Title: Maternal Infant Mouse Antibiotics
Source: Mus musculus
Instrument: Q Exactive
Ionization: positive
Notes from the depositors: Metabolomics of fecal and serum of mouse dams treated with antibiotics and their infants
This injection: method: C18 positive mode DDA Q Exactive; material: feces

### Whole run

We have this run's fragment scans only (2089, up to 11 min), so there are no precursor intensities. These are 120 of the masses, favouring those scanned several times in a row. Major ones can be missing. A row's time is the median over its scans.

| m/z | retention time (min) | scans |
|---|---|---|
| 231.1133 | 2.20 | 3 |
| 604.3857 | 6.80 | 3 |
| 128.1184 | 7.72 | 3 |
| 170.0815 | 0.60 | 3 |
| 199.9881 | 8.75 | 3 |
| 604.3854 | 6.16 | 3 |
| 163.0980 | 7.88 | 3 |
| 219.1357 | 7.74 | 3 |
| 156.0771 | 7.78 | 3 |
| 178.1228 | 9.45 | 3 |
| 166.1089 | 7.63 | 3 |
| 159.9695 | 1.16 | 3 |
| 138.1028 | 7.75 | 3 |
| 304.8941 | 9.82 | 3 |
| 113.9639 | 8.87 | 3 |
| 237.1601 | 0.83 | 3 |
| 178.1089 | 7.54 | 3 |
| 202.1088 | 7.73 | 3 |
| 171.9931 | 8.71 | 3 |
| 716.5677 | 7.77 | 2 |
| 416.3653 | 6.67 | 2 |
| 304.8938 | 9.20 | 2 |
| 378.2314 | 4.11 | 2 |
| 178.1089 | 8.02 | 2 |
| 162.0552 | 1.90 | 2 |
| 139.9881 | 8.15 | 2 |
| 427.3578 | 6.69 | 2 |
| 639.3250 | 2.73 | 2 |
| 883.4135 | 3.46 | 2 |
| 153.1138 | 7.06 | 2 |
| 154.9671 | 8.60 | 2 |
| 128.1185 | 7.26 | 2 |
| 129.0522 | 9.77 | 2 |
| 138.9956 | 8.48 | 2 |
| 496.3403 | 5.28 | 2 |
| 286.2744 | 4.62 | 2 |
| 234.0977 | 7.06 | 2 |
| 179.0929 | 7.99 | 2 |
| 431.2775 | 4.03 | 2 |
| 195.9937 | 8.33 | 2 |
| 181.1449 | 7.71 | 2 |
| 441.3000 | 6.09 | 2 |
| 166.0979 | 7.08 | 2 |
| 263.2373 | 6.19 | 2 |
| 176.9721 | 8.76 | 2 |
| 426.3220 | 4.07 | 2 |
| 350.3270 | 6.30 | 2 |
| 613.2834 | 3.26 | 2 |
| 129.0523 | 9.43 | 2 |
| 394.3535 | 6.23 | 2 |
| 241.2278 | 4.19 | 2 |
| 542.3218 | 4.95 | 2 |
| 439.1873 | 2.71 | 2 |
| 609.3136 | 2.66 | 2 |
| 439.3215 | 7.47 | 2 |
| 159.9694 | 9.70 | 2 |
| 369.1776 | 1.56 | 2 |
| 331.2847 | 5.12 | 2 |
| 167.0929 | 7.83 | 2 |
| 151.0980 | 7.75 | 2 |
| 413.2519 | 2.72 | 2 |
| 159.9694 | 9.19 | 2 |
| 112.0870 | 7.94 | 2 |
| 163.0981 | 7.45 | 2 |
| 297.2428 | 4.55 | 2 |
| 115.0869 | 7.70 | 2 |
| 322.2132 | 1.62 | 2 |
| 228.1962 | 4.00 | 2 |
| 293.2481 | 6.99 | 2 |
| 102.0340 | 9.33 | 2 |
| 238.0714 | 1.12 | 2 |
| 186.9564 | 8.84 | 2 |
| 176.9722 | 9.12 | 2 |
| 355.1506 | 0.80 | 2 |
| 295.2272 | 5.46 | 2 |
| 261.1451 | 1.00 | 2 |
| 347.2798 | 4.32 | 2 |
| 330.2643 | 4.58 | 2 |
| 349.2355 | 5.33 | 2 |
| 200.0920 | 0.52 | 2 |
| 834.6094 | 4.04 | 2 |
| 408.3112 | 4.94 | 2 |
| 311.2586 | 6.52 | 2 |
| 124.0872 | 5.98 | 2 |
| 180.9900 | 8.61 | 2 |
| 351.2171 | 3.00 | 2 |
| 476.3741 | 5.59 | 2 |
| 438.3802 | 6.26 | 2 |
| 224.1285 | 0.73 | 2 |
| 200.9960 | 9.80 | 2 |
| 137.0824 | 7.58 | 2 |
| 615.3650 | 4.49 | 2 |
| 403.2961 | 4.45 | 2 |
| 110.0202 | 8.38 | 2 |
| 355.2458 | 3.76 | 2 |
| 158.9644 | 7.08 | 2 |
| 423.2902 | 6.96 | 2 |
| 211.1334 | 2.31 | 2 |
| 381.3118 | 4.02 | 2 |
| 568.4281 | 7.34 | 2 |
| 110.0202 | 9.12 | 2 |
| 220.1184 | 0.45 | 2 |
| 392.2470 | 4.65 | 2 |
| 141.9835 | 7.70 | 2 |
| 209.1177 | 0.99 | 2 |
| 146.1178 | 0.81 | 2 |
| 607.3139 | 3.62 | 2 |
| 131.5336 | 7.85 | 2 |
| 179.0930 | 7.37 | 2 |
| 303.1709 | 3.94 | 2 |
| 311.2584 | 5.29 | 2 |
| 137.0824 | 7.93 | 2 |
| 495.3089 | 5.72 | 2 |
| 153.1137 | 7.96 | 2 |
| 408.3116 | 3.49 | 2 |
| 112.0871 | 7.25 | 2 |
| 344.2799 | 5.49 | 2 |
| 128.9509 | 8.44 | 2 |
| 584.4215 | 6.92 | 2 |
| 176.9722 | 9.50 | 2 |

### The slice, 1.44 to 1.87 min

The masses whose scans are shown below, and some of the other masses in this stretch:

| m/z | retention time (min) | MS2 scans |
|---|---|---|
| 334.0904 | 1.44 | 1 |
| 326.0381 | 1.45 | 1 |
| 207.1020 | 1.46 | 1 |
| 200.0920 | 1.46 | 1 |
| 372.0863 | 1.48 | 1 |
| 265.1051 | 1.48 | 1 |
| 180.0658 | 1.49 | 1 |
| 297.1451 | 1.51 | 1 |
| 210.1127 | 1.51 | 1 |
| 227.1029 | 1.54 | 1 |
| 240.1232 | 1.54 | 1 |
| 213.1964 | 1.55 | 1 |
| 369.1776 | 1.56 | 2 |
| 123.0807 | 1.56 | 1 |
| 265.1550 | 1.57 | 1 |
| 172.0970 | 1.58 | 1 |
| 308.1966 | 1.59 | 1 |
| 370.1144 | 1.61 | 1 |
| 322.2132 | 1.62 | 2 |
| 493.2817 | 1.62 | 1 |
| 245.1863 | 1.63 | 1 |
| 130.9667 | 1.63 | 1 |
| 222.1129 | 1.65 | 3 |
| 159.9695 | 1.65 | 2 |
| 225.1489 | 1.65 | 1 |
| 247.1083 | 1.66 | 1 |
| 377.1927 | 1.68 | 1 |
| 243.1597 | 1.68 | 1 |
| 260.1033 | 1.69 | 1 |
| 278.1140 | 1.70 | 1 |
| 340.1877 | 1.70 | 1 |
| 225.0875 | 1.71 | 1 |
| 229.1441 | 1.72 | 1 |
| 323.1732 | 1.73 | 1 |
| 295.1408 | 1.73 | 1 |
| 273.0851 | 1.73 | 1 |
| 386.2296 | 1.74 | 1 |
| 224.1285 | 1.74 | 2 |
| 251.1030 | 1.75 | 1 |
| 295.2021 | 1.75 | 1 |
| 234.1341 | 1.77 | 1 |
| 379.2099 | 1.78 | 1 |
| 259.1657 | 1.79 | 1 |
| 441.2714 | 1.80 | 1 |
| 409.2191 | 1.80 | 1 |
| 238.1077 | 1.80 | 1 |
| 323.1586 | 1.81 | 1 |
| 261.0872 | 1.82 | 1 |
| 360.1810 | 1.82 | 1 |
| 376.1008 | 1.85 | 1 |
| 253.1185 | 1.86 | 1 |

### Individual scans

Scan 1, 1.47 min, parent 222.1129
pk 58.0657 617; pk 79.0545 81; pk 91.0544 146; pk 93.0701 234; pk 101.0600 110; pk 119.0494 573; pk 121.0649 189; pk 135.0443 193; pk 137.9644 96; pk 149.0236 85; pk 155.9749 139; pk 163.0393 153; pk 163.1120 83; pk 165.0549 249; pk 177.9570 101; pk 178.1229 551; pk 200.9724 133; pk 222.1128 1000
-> Ion formula C12H16NO3+; adduct and structure open.
Annotated peaks:
- 58.0657 C3H8N+
- 79.0545 C6H7+
- 91.0544 C7H7+
- 93.0701 C7H9+
- 101.0600 C5H9O2+
- 119.0494 C8H7O+
- 121.0649 C8H9O+
- 135.0443 C8H7O2+ (C4H9NO lost)
- 149.0236 C8H5O3+ (C4H11N lost)
- 163.0393 C9H7O3+ (C3H9N lost)
- 163.1120 C11H15O+ (CHNO2 lost)
- 165.0549 C9H9O3+ (C3H7N lost)
- 178.1229 C11H16NO+ (CO2 lost)
- 222.1128 precursor

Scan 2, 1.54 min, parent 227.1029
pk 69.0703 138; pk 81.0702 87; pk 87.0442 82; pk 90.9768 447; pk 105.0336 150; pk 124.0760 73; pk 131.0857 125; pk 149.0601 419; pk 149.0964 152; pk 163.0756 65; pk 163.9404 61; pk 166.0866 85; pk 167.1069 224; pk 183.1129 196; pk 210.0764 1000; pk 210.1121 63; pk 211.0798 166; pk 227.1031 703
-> Likely formula C10H14N2O4 ([M+H]+, ion C10H15N2O4+).
Annotated peaks:
- 69.0703 C5H9+
- 81.0702 C6H9+
- 87.0442 C4H7O2+
- 105.0336 C7H5O+
- 124.0760 C7H10NO+
- 149.0601 C9H9O2+ (CH6N2O2 lost)
- 166.0866 C9H12NO2+ (CH3NO2 lost)
- 183.1129 C9H15N2O2+ (CO2 lost)
- 210.0764 C10H12NO4+ (NH3 lost)
- 227.1031 precursor
Chance of each structure for C10H14N2O4 [M+H]+:
- 27% Porphobilinogen, NCc1[nH]cc(CCC(=O)O)c1CC(=O)O
- 73% something else

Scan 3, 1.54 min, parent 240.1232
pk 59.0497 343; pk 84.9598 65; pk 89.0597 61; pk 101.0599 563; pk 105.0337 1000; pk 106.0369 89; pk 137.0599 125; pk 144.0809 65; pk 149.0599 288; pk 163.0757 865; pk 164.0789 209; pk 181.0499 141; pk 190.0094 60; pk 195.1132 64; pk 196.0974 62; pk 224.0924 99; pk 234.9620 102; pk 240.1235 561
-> Ion formula probably C12H18NO4+. This scan alone may not settle the call.
Annotated peaks:
- 59.0497 C3H7O+
- 89.0597 C4H9O2+
- 101.0599 C5H9O2+
- 105.0337 C7H5O+
- 137.0599 C8H9O2+
- 144.0809 C10H10N+
- 149.0599 C9H9O2+ (C3H9NO2 lost)
- 163.0757 C10H11O2+ (C2H7NO2 lost)
- 181.0499 C9H9O4+ (C3H9N lost)
- 196.0974 C10H14NO3+ (C2H4O lost)
- 224.0924 C11H14NO4+ (CH4 lost)
- 240.1235 precursor

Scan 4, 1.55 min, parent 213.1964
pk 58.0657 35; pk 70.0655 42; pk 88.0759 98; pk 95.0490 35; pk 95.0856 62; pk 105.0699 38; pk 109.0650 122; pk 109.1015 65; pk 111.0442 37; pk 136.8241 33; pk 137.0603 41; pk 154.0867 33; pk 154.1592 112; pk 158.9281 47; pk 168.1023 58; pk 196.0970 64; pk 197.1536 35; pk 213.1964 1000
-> Ion formula probably C12H25N2O+.
Annotated peaks:
- 58.0657 C3H8N+
- 70.0655 C4H8N+
- 88.0759 C4H10NO+
- 95.0490 C6H7O+
- 95.0856 C7H11+
- 105.0699 C8H9+
- 109.0650 C7H9O+
- 109.1015 C8H13+
- 154.1592 C10H20N+ (C2H5NO lost)
- 213.1964 precursor

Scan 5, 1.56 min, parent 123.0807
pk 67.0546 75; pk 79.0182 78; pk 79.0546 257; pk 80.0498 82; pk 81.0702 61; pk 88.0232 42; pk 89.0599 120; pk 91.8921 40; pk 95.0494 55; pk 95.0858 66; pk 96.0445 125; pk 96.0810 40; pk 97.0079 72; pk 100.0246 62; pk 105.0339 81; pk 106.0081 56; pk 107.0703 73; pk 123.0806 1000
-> Ion formula C8H11O+; adduct and structure open. May be an in-source fragment.

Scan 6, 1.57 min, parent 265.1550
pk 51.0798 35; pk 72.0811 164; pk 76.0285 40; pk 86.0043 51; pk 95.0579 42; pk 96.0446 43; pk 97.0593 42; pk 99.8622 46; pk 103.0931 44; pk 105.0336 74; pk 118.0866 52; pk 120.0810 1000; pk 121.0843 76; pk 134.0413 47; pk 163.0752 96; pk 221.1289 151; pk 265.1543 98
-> [M+H]+ of C14H20N2O3; probably Phenylalanylvaline, CC(C)C(NC(=O)C(N)Cc1ccccc1)C(=O)O or a near isomer.
Annotated peaks:
- 72.0811 C4H10N+
- 96.0446 C5H6NO+
- 105.0336 C7H5O+
- 118.0866 C5H12NO2+
- 120.0810 C8H10N+
- 163.0752 C10H11O2+
- 221.1289 C12H17N2O2+ (C2H4O lost)
- 265.1543 precursor

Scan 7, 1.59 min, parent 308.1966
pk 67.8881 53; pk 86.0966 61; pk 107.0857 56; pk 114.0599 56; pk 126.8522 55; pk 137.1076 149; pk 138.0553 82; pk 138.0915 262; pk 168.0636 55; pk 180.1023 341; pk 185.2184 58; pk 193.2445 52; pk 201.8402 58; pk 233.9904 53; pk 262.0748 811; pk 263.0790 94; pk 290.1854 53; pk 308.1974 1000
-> Ion formula probably C16H26N3O3+. This scan alone may not settle the call.

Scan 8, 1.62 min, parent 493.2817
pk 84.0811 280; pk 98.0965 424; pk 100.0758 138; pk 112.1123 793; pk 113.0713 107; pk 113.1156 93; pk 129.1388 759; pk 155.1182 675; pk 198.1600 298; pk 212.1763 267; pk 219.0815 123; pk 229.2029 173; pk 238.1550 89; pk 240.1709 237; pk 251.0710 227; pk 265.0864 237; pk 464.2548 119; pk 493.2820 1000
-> [M+H]+ of C28H36N4O4; a weak lead is O=C1C2c3cc(ccc3OC2c2ccc(O)cc2)C2CC(O)=NCCCN1CCCCNCCCN2 or something close to it.
Annotated peaks:
- 84.0811 C5H10N+
- 98.0965 C6H12N+
- 100.0758 C5H10NO+
- 112.1123 C7H14N+
- 113.0713 C5H9N2O+
- 129.1388 C7H17N2+
- 155.1182 C8H15N2O+
- 198.1600 C10H20N3O+
- 212.1763 C11H22N3O+
- 219.0815 C16H11O+
- 229.2029 C11H25N4O+
- 238.1550 C12H20N3O2+
- 240.1709 C12H22N3O2+
- 251.0710 C16H11O3+
- 265.0864 C17H13O3+
- 464.2548 C27H34N3O4+ (CH3N lost)
- 493.2820 precursor
Chance of each structure for C28H36N4O4 [M+H]+:
- 42% O=C1C2c3cc(ccc3OC2c2ccc(O)cc2)C2CC(O)=NCCCN1CCCCNCCCN2
- 13% O=C1CC2NCCCNCCCCN(CCCN1)C(=O)C1c3c(cccc32)OC1c1ccc(O)cc1
- 6% O=C1CC2NCCCNCCCCN(CCCN1)C(=O)C=Cc1ccc(O)c(c1)Oc1ccc2cc1
- 39% something else

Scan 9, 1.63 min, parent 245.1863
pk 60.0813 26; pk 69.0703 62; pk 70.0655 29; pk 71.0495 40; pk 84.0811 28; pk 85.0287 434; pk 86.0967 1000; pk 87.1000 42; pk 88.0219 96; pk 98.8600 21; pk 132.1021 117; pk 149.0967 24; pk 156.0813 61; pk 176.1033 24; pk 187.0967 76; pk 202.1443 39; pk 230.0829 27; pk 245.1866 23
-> [M+H]+ of C12H24N2O3; a weak lead is Leucylleucine, CC(C)CC(N)C(=O)NC(CC(C)C)C(=O)O or something close to it.
Annotated peaks:
- 69.0703 C5H9+
- 71.0495 C4H7O+
- 85.0287 C4H5O2+
- 86.0967 C5H12N+
- 132.1021 C6H14NO2+
- 245.1866 precursor

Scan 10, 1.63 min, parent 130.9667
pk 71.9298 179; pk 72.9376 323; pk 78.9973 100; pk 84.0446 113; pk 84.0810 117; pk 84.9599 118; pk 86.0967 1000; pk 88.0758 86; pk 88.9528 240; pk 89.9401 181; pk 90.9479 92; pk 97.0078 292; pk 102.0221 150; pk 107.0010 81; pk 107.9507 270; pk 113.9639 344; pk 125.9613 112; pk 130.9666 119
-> Reads as iron adduct ion (FeC2H5NO2+).

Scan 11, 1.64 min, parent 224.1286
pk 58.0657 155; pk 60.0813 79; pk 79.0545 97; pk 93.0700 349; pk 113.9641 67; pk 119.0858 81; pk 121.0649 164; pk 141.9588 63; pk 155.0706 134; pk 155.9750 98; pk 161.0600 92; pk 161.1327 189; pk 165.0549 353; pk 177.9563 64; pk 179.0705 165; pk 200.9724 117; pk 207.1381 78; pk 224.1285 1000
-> Ion formula probably C12H18NO3+.
Annotated peaks:
- 58.0657 C3H8N+
- 60.0813 C3H10N+
- 79.0545 C6H7+
- 93.0700 C7H9+
- 119.0858 C9H11+
- 121.0649 C8H9O+
- 155.0706 C8H11O3+ (C4H7N lost)
- 161.0600 C10H9O2+
- 165.0549 C9H9O3+ (C3H9N lost)
- 179.0705 C10H11O3+ (C2H7N lost)
- 224.1285 precursor

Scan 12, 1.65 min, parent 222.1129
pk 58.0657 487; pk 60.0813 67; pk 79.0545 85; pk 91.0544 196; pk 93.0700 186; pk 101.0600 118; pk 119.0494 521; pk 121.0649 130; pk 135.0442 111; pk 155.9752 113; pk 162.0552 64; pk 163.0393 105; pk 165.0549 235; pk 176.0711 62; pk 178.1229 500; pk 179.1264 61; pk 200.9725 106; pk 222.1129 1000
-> Ion formula C12H16NO3+; adduct and structure open.
Annotated peaks:
- 58.0657 C3H8N+
- 60.0813 C3H10N+
- 79.0545 C6H7+
- 91.0544 C7H7+
- 93.0700 C7H9+
- 101.0600 C5H9O2+
- 119.0494 C8H7O+
- 121.0649 C8H9O+
- 135.0442 C8H7O2+ (C4H9NO lost)
- 162.0552 C9H8NO2+ (C3H8O lost)
- 163.0393 C9H7O3+ (C3H9N lost)
- 165.0549 C9H9O3+ (C3H7N lost)
- 176.0711 C10H10NO2+ (C2H6O lost)
- 178.1229 C11H16NO+ (CO2 lost)
- 222.1129 precursor

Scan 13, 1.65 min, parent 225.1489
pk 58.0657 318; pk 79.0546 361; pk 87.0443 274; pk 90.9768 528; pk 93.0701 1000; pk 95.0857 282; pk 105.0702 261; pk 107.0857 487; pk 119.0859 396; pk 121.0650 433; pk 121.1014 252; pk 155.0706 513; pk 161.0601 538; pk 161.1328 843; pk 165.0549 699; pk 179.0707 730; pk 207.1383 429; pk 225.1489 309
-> Likely formula C13H20O3 ([M+H]+, ion C13H21O3+).
Annotated peaks:
- 79.0546 C6H7+
- 87.0443 C4H7O2+
- 93.0701 C7H9+
- 95.0857 C7H11+
- 105.0702 C8H9+
- 107.0857 C8H11+
- 119.0859 C9H11+
- 121.0650 C8H9O+
- 155.0706 C8H11O3+ (C5H10 lost)
- 161.1328 C12H17+ (CH2O2 + H2O lost)
- 207.1383 C13H19O2+ (H2O lost)
- 225.1489 precursor

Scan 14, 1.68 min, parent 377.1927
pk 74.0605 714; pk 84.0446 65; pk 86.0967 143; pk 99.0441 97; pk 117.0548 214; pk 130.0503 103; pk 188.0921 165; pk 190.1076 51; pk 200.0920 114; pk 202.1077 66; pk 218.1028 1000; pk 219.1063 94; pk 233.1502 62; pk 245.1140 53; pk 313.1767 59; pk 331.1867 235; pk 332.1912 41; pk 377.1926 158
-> Likely formula C16H28N2O8 ([M+H]+, ion C16H29N2O8+).
Annotated peaks:
- 74.0605 C3H8NO+
- 84.0446 C4H6NO+
- 86.0967 C5H12N+
- 99.0441 C5H7O2+
- 117.0548 C5H9O3+
- 130.0503 C5H8NO3+
- 188.0921 C8H14NO4+
- 190.1076 C8H16NO4+
- 200.0920 C9H14NO4+
- 202.1077 C9H16NO4+
- 218.1028 C9H16NO5+
- 233.1502 C10H21N2O4+
- 245.1140 C10H17N2O5+
- 313.1767 C15H25N2O5+ (CH2O2 + H2O lost)
- 331.1867 C15H27N2O6+ (CH2O2 lost)
- 377.1926 precursor

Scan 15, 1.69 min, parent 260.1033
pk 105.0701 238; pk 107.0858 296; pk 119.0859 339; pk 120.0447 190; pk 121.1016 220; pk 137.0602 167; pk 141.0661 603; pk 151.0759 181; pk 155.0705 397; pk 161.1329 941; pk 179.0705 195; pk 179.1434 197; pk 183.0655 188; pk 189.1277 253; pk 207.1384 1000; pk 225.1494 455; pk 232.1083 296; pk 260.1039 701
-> Ion formula C13H14N3O3+; adduct and structure open. This scan alone may not settle the call.

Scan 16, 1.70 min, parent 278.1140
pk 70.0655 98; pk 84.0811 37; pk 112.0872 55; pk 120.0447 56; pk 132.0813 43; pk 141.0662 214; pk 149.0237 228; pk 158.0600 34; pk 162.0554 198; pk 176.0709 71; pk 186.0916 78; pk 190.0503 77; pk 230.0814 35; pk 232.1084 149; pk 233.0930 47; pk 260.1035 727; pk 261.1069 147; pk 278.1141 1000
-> Ion formula C13H16N3O4+; adduct and structure open.
Annotated peaks:
- 70.0655 C4H8N+
- 84.0811 C5H10N+
- 112.0872 C5H10N3+
- 120.0447 C7H6NO+
- 132.0813 C9H10N+
- 141.0662 C6H9N2O2+
- 149.0237 C8H5O3+
- 158.0600 C10H8NO+
- 162.0554 C9H8NO2+
- 176.0709 C10H10NO2+
- 186.0916 C12H12NO+ (CH4N2O3 lost)
- 190.0503 C10H8NO3+ (C3H8N2O lost)
- 232.1084 C12H14N3O2+ (CH2O2 lost)
- 233.0930 C12H13N2O3+ (CH3NO lost)
- 260.1035 C13H14N3O3+ (H2O lost)
- 278.1141 precursor

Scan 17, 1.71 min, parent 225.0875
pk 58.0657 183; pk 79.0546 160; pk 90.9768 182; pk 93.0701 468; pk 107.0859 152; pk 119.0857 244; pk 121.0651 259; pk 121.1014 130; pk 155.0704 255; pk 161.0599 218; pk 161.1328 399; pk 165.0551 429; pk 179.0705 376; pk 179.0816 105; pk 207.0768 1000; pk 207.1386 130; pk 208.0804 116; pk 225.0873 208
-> Likely formula C10H12N2O4 ([M+H]+, ion C10H13N2O4+).
Annotated peaks:
- 58.0657 C3H8N+
- 79.0546 C6H7+
- 93.0701 C7H9+
- 107.0859 C8H11+
- 119.0857 C9H11+
- 121.0651 C8H9O+
- 155.0704 C8H11O3+ (C2H2N2O lost)
- 165.0551 C9H9O3+ (CH4N2O lost)
- 179.0816 C9H11N2O2+ (CH2O2 lost)
- 207.0768 C10H11N2O3+ (H2O lost)
- 225.0873 precursor

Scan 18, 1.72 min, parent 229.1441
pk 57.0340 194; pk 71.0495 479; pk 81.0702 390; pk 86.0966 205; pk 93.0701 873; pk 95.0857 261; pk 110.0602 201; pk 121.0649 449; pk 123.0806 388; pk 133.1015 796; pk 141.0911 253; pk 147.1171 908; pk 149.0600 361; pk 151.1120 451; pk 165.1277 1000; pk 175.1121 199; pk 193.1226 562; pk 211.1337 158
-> C12H21O4+ fits the precursor's mass; [M+H]+ of C12H20O4. Structure not assigned.
Annotated peaks:
- 57.0340 C3H5O+
- 71.0495 C4H7O+
- 81.0702 C6H9+
- 93.0701 C7H9+
- 95.0857 C7H11+
- 121.0649 C8H9O+
- 123.0806 C8H11O+
- 133.1015 C10H13+
- 141.0911 C8H13O2+ (C4H8O2 lost)
- 147.1171 C11H15+
- 149.0600 C9H9O2+
- 151.1120 C10H15O+ (C2H6O3 lost)
- 165.1277 C11H17O+ (CH2O2 + H2O lost)
- 175.1121 C12H15O+ (3 H2O lost)
- 193.1226 C12H17O2+ (2 H2O lost)
- 211.1337 C12H19O3+ (H2O lost)

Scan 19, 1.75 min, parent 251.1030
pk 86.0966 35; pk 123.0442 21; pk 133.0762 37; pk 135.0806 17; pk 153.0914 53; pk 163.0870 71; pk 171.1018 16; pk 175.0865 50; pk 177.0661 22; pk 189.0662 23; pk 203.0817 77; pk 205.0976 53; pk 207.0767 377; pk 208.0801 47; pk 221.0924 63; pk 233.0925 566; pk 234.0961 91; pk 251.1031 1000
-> Ion formula C12H15N2O4+; adduct and structure open.
Annotated peaks:
- 133.0762 C8H9N2+
- 153.0914 C9H13O2+ (C3H2N2O2 lost)
- 163.0870 C9H11N2O+ (C3H4O3 lost)
- 175.0865 C10H11N2O+ (C2H4O3 lost)
- 189.0662 C10H9N2O2+ (C2H6O2 lost)
- 203.0817 C11H11N2O2+ (CH4O2 lost)
- 205.0976 C11H13N2O2+ (CH2O2 lost)
- 207.0767 C10H11N2O3+ (C2H4O lost)
- 221.0924 C11H13N2O3+ (CH2O lost)
- 233.0925 C12H13N2O3+ (H2O lost)
- 251.1031 precursor

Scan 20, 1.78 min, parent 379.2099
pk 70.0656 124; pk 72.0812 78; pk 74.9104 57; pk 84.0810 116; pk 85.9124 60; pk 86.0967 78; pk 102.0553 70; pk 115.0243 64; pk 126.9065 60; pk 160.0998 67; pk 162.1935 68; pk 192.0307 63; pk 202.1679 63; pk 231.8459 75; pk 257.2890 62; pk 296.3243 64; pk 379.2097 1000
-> [M+H]+ of C17H26N6O4; best candidate, uncertain: Pentosidine, NC(CCCCn1cccc2nc(NCCCC(N)C(=O)O)nc1-2)C(=O)O.
Annotated peaks:
- 70.0656 C4H8N+
- 72.0812 C4H10N+
- 84.0810 C5H10N+
- 86.0967 C5H12N+
- 102.0553 C4H8NO2+
- 160.0998 C10H12N2+•
- 379.2097 precursor
Chance of each structure for C17H26N6O4 [M+H]+:
- 55% Pentosidine, NC(CCCCn1cccc2nc(NCCCC(N)C(=O)O)nc1-2)C(=O)O
- 45% something else

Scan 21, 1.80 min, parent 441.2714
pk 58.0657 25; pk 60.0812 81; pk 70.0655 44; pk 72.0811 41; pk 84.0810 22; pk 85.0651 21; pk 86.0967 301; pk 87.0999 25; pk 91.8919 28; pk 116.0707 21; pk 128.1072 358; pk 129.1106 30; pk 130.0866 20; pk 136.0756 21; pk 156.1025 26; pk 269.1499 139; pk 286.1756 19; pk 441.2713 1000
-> Ion formula probably C21H37N4O6+. Another ion of the same compound would help confirm this.
Annotated peaks:
- 58.0657 C3H8N+
- 60.0812 C3H10N+
- 70.0655 C4H8N+
- 72.0811 C4H10N+
- 84.0810 C5H10N+
- 85.0651 C5H9O+
- 86.0967 C5H12N+
- 116.0707 C5H10NO2+
- 128.1072 C7H14NO+
- 130.0866 C6H12NO2+
- 136.0756 C8H10NO+
- 156.1025 C8H14NO2+
- 269.1499 C13H21N2O4+
- 441.2713 precursor

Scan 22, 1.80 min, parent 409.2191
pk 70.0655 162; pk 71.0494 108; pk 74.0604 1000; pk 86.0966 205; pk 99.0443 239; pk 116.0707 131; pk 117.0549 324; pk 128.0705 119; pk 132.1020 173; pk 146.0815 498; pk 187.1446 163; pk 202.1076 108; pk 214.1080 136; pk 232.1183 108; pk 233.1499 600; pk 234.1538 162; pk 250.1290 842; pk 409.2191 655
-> Ion formula probably C17H33N2O9+.
Annotated peaks:
- 70.0655 C4H8N+
- 71.0494 C4H7O+
- 74.0604 C3H8NO+
- 86.0966 C5H12N+
- 99.0443 C5H7O2+
- 116.0707 C5H10NO2+
- 117.0549 C5H9O3+
- 128.0705 C6H10NO2+
- 132.1020 C6H14NO2+
- 146.0815 C6H12NO3+
- 187.1446 C9H19N2O2+
- 202.1076 C9H16NO4+
- 214.1080 C10H16NO4+
- 232.1183 C10H18NO5+
- 233.1499 C10H21N2O4+
- 250.1290 C10H20NO6+
- 409.2191 precursor

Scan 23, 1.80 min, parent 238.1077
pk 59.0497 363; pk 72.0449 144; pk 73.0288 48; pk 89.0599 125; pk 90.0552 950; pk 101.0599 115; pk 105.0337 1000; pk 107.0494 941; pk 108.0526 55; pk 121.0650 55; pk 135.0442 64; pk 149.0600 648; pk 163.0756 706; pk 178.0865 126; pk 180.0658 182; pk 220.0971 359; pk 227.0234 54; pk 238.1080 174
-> Likely formula C12H15NO4 ([M+H]+, ion C12H16NO4+).
Annotated peaks:
- 59.0497 C3H7O+
- 72.0449 C3H6NO+
- 73.0288 C3H5O2+
- 89.0599 C4H9O2+
- 90.0552 C3H8NO2+
- 101.0599 C5H9O2+
- 105.0337 C7H5O+
- 107.0494 C7H7O+
- 121.0650 C8H9O+
- 135.0442 C8H7O2+
- 149.0600 C9H9O2+ (C3H7NO2 lost)
- 163.0756 C10H11O2+ (C2H5NO2 lost)
- 178.0865 C10H12NO2+ (C2H4O2 lost)
- 180.0658 C9H10NO3+ (C3H6O lost)
- 220.0971 C12H14NO3+ (H2O lost)
- 238.1080 precursor
Chance of each structure for C12H15NO4 [M+H]+:
- 12% 3-[3-(4-hydroxyphenyl)propanoylamino]propanoic acid, O=C(O)CCNC(=O)CCc1ccc(O)cc1
- 7% 2-[3-(4-hydroxyphenyl)propanoylamino]propanoic acid, CC(NC(=O)CCc1ccc(O)cc1)C(=O)O
- 81% something else

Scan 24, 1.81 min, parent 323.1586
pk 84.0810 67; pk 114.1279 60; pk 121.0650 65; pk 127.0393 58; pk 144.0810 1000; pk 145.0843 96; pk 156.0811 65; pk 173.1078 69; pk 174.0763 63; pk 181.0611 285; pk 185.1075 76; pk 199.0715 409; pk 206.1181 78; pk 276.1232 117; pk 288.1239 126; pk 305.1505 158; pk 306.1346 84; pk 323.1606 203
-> Ion formula probably C14H24N2NaO5+. Another ion of the same compound would help confirm this.
Annotated peaks:
- 84.0810 C5H10N+
- 114.1279 C7H16N+
- 121.0650 C8H9O+
- 127.0393 C6H7O3+
- 144.0810 C10H10N+
- 156.0811 C11H10N+
- 173.1078 C11H13N2+
- 174.0763 C7H12NO4+
- 181.0611 C8H9N2O3+
- 185.1075 C12H13N2+
- 199.0715 C8H11N2O4+
- 206.1181 C12H16NO2+
- 323.1606 precursor

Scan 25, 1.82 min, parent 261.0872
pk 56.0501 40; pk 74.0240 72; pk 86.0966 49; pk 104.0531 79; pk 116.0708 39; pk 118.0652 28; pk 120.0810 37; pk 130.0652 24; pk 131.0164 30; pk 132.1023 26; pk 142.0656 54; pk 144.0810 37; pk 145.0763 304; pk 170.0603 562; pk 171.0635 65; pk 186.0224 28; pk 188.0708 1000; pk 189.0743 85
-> Likely O=C(O)C1Cc2c([nH]c3ccccc23)C(C(=O)O)N1 (C13H12N2O4, [M+H]+).
Annotated peaks:
- 56.0501 C3H6N+
- 74.0240 C2H4NO2+
- 142.0656 C10H8N+
- 145.0763 C9H9N2+
- 170.0603 C11H8NO+ (C2H5NO3 lost)
- 188.0708 C11H10NO2+ (C2H3NO2 lost)
Chance of each structure for C13H12N2O4 [M+H]+:
- 71% O=C(O)C1Cc2c([nH]c3ccccc23)C(C(=O)O)N1
- 29% something else

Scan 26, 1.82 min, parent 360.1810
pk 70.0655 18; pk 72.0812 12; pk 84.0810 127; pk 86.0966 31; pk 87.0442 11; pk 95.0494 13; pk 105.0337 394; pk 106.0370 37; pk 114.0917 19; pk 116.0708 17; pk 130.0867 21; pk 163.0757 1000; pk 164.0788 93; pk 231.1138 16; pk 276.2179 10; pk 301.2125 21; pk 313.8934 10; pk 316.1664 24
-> [M+NH4]+ of C20H22O5; best candidate, uncertain: Di(propylene glycol) dibenzoate, CC(COCC(C)OC(=O)c1ccccc1)OC(=O)c1ccccc1. Likely class: Benzene and substituted derivatives.
Annotated peaks:
- 105.0337 C7H5O+
- 163.0757 C10H11O2+
Chance of each structure for C20H22O5 [M+NH4]+:
- 62% Di(propylene glycol) dibenzoate, CC(COCC(C)OC(=O)c1ccccc1)OC(=O)c1ccccc1
- 14% 2-(2-benzoyloxypropoxy)propyl benzoate, CC(COC(=O)c1ccccc1)OCC(C)OC(=O)c1ccccc1
- 6% 2-(1-benzoyloxypropan-2-yloxy)propyl benzoate, CC(COC(=O)c1ccccc1)OC(C)COC(=O)c1ccccc1
- 4% 3-(3-benzoyloxypropoxy)propyl benzoate, O=C(OCCCOCCCOC(=O)c1ccccc1)c1ccccc1
- 14% something else

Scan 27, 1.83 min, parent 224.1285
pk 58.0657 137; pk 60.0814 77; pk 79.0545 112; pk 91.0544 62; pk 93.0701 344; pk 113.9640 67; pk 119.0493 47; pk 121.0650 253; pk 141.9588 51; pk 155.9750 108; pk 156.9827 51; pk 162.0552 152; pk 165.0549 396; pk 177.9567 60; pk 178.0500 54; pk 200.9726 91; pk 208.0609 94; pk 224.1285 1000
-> Ion formula C12H18NO3+; adduct and structure open.
Annotated peaks:
- 58.0657 C3H8N+
- 60.0814 C3H10N+
- 79.0545 C6H7+
- 91.0544 C7H7+
- 93.0701 C7H9+
- 119.0493 C8H7O+
- 121.0650 C8H9O+
- 162.0552 C9H8NO2+
- 165.0549 C9H9O3+ (C3H9N lost)
- 224.1285 precursor

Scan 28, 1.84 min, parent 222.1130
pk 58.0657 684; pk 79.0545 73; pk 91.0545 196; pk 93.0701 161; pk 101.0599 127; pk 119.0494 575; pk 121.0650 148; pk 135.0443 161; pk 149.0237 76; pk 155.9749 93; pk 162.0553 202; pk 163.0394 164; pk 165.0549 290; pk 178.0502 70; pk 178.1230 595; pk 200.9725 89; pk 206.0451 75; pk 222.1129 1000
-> Ion formula C12H16NO3+; adduct and structure open.
Annotated peaks:
- 58.0657 C3H8N+
- 79.0545 C6H7+
- 91.0545 C7H7+
- 93.0701 C7H9+
- 101.0599 C5H9O2+
- 119.0494 C8H7O+
- 121.0650 C8H9O+
- 135.0443 C8H7O2+ (C4H9NO lost)
- 149.0237 C8H5O3+ (C4H11N lost)
- 162.0553 C9H8NO2+ (C3H8O lost)
- 163.0394 C9H7O3+ (C3H9N lost)
- 165.0549 C9H9O3+ (C3H7N lost)
- 178.0502 C9H8NO3+ (C3H8 lost)
- 178.1230 C11H16NO+ (CO2 lost)
- 222.1129 precursor

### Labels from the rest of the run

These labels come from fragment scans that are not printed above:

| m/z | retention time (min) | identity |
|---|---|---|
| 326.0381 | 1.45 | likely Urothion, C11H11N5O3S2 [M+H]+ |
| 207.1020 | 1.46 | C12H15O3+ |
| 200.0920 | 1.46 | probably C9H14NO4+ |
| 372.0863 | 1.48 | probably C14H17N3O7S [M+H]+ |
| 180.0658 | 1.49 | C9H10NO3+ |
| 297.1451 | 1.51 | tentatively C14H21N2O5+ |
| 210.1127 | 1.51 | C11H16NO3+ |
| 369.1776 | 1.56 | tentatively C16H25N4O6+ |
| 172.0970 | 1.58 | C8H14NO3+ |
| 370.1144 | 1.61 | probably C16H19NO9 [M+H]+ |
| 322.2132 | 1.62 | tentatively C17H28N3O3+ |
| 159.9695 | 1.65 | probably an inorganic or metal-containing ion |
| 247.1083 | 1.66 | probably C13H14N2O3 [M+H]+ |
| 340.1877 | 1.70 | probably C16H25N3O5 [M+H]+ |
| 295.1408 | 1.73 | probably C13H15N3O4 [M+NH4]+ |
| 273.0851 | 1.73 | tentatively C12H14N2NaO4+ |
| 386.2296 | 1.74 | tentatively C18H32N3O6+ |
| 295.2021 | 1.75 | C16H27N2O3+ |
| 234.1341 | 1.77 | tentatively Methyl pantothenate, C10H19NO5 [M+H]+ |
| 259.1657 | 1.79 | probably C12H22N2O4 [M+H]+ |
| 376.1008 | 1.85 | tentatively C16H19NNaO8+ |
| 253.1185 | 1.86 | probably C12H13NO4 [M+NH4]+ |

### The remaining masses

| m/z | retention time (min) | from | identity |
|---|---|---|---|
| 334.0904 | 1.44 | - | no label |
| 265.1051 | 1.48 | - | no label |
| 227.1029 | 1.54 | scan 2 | probably C10H14N2O4 [M+H]+ |
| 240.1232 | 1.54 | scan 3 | tentatively C12H18NO4+ |
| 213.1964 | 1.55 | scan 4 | tentatively C12H25N2O+ |
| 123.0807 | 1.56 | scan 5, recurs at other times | probably C8H11O+ (perhaps background, or a peak's tail) |
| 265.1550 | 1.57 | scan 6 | likely Phenylalanylvaline or an isomer, C14H20N2O3 [M+H]+ |
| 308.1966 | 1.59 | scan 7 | tentatively C16H26N3O3+ |
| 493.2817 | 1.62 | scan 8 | tentatively O=C1C2c3cc(ccc3OC2c2ccc(O)cc2)C2CC(O)=NCCCN1CCCCNCCCN2 or an isomer, C28H36N4O4 [M+H]+ |
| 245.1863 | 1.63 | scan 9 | tentatively Leucylleucine or an isomer, C12H24N2O3 [M+H]+ |
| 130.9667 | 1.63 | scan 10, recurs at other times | probably an iron adduct ion (perhaps background, or a peak's tail) |
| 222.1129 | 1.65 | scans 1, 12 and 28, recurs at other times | C12H16NO3+ (perhaps background, or a peak's tail) |
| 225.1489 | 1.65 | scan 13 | probably C13H20O3 [M+H]+ |
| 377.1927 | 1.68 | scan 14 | probably C16H28N2O8 [M+H]+ |
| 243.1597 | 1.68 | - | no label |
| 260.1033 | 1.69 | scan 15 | probably C13H14N3O3+ |
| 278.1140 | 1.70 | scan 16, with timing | probably [M+H]+ of the molecule that gives 295.1408 (C13H15N3O4) |
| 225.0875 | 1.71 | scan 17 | probably C10H12N2O4 [M+H]+ |
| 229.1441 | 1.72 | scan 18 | probably C12H20O4 [M+H]+ |
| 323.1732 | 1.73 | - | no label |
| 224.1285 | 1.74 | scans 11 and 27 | tentatively C12H18NO3+ |
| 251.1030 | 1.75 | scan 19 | C12H15N2O4+ |
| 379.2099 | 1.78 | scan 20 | tentatively Pentosidine, C17H26N6O4 [M+H]+ |
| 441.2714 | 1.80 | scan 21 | tentatively C21H37N4O6+ |
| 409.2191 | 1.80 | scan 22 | tentatively C17H33N2O9+ |
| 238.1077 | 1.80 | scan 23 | probably C12H15NO4 [M+H]+ |
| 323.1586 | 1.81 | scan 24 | tentatively C14H24N2NaO5+ |
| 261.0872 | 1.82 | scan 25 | likely O=C(O)C1Cc2c([nH]c3ccccc23)C(C(=O)O)N1, C13H12N2O4 [M+H]+ |
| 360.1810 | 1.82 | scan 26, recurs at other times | tentatively Di(propylene glycol) dibenzoate, C20H22O5 [M+NH4]+, usually a lab contaminant (perhaps background, or a peak's tail) |

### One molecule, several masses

- At 1.73 min, 2 masses probably come from one molecule, C13H15N3O4: 295.1408 [M+NH4]+ and 278.1140 [M+H]+.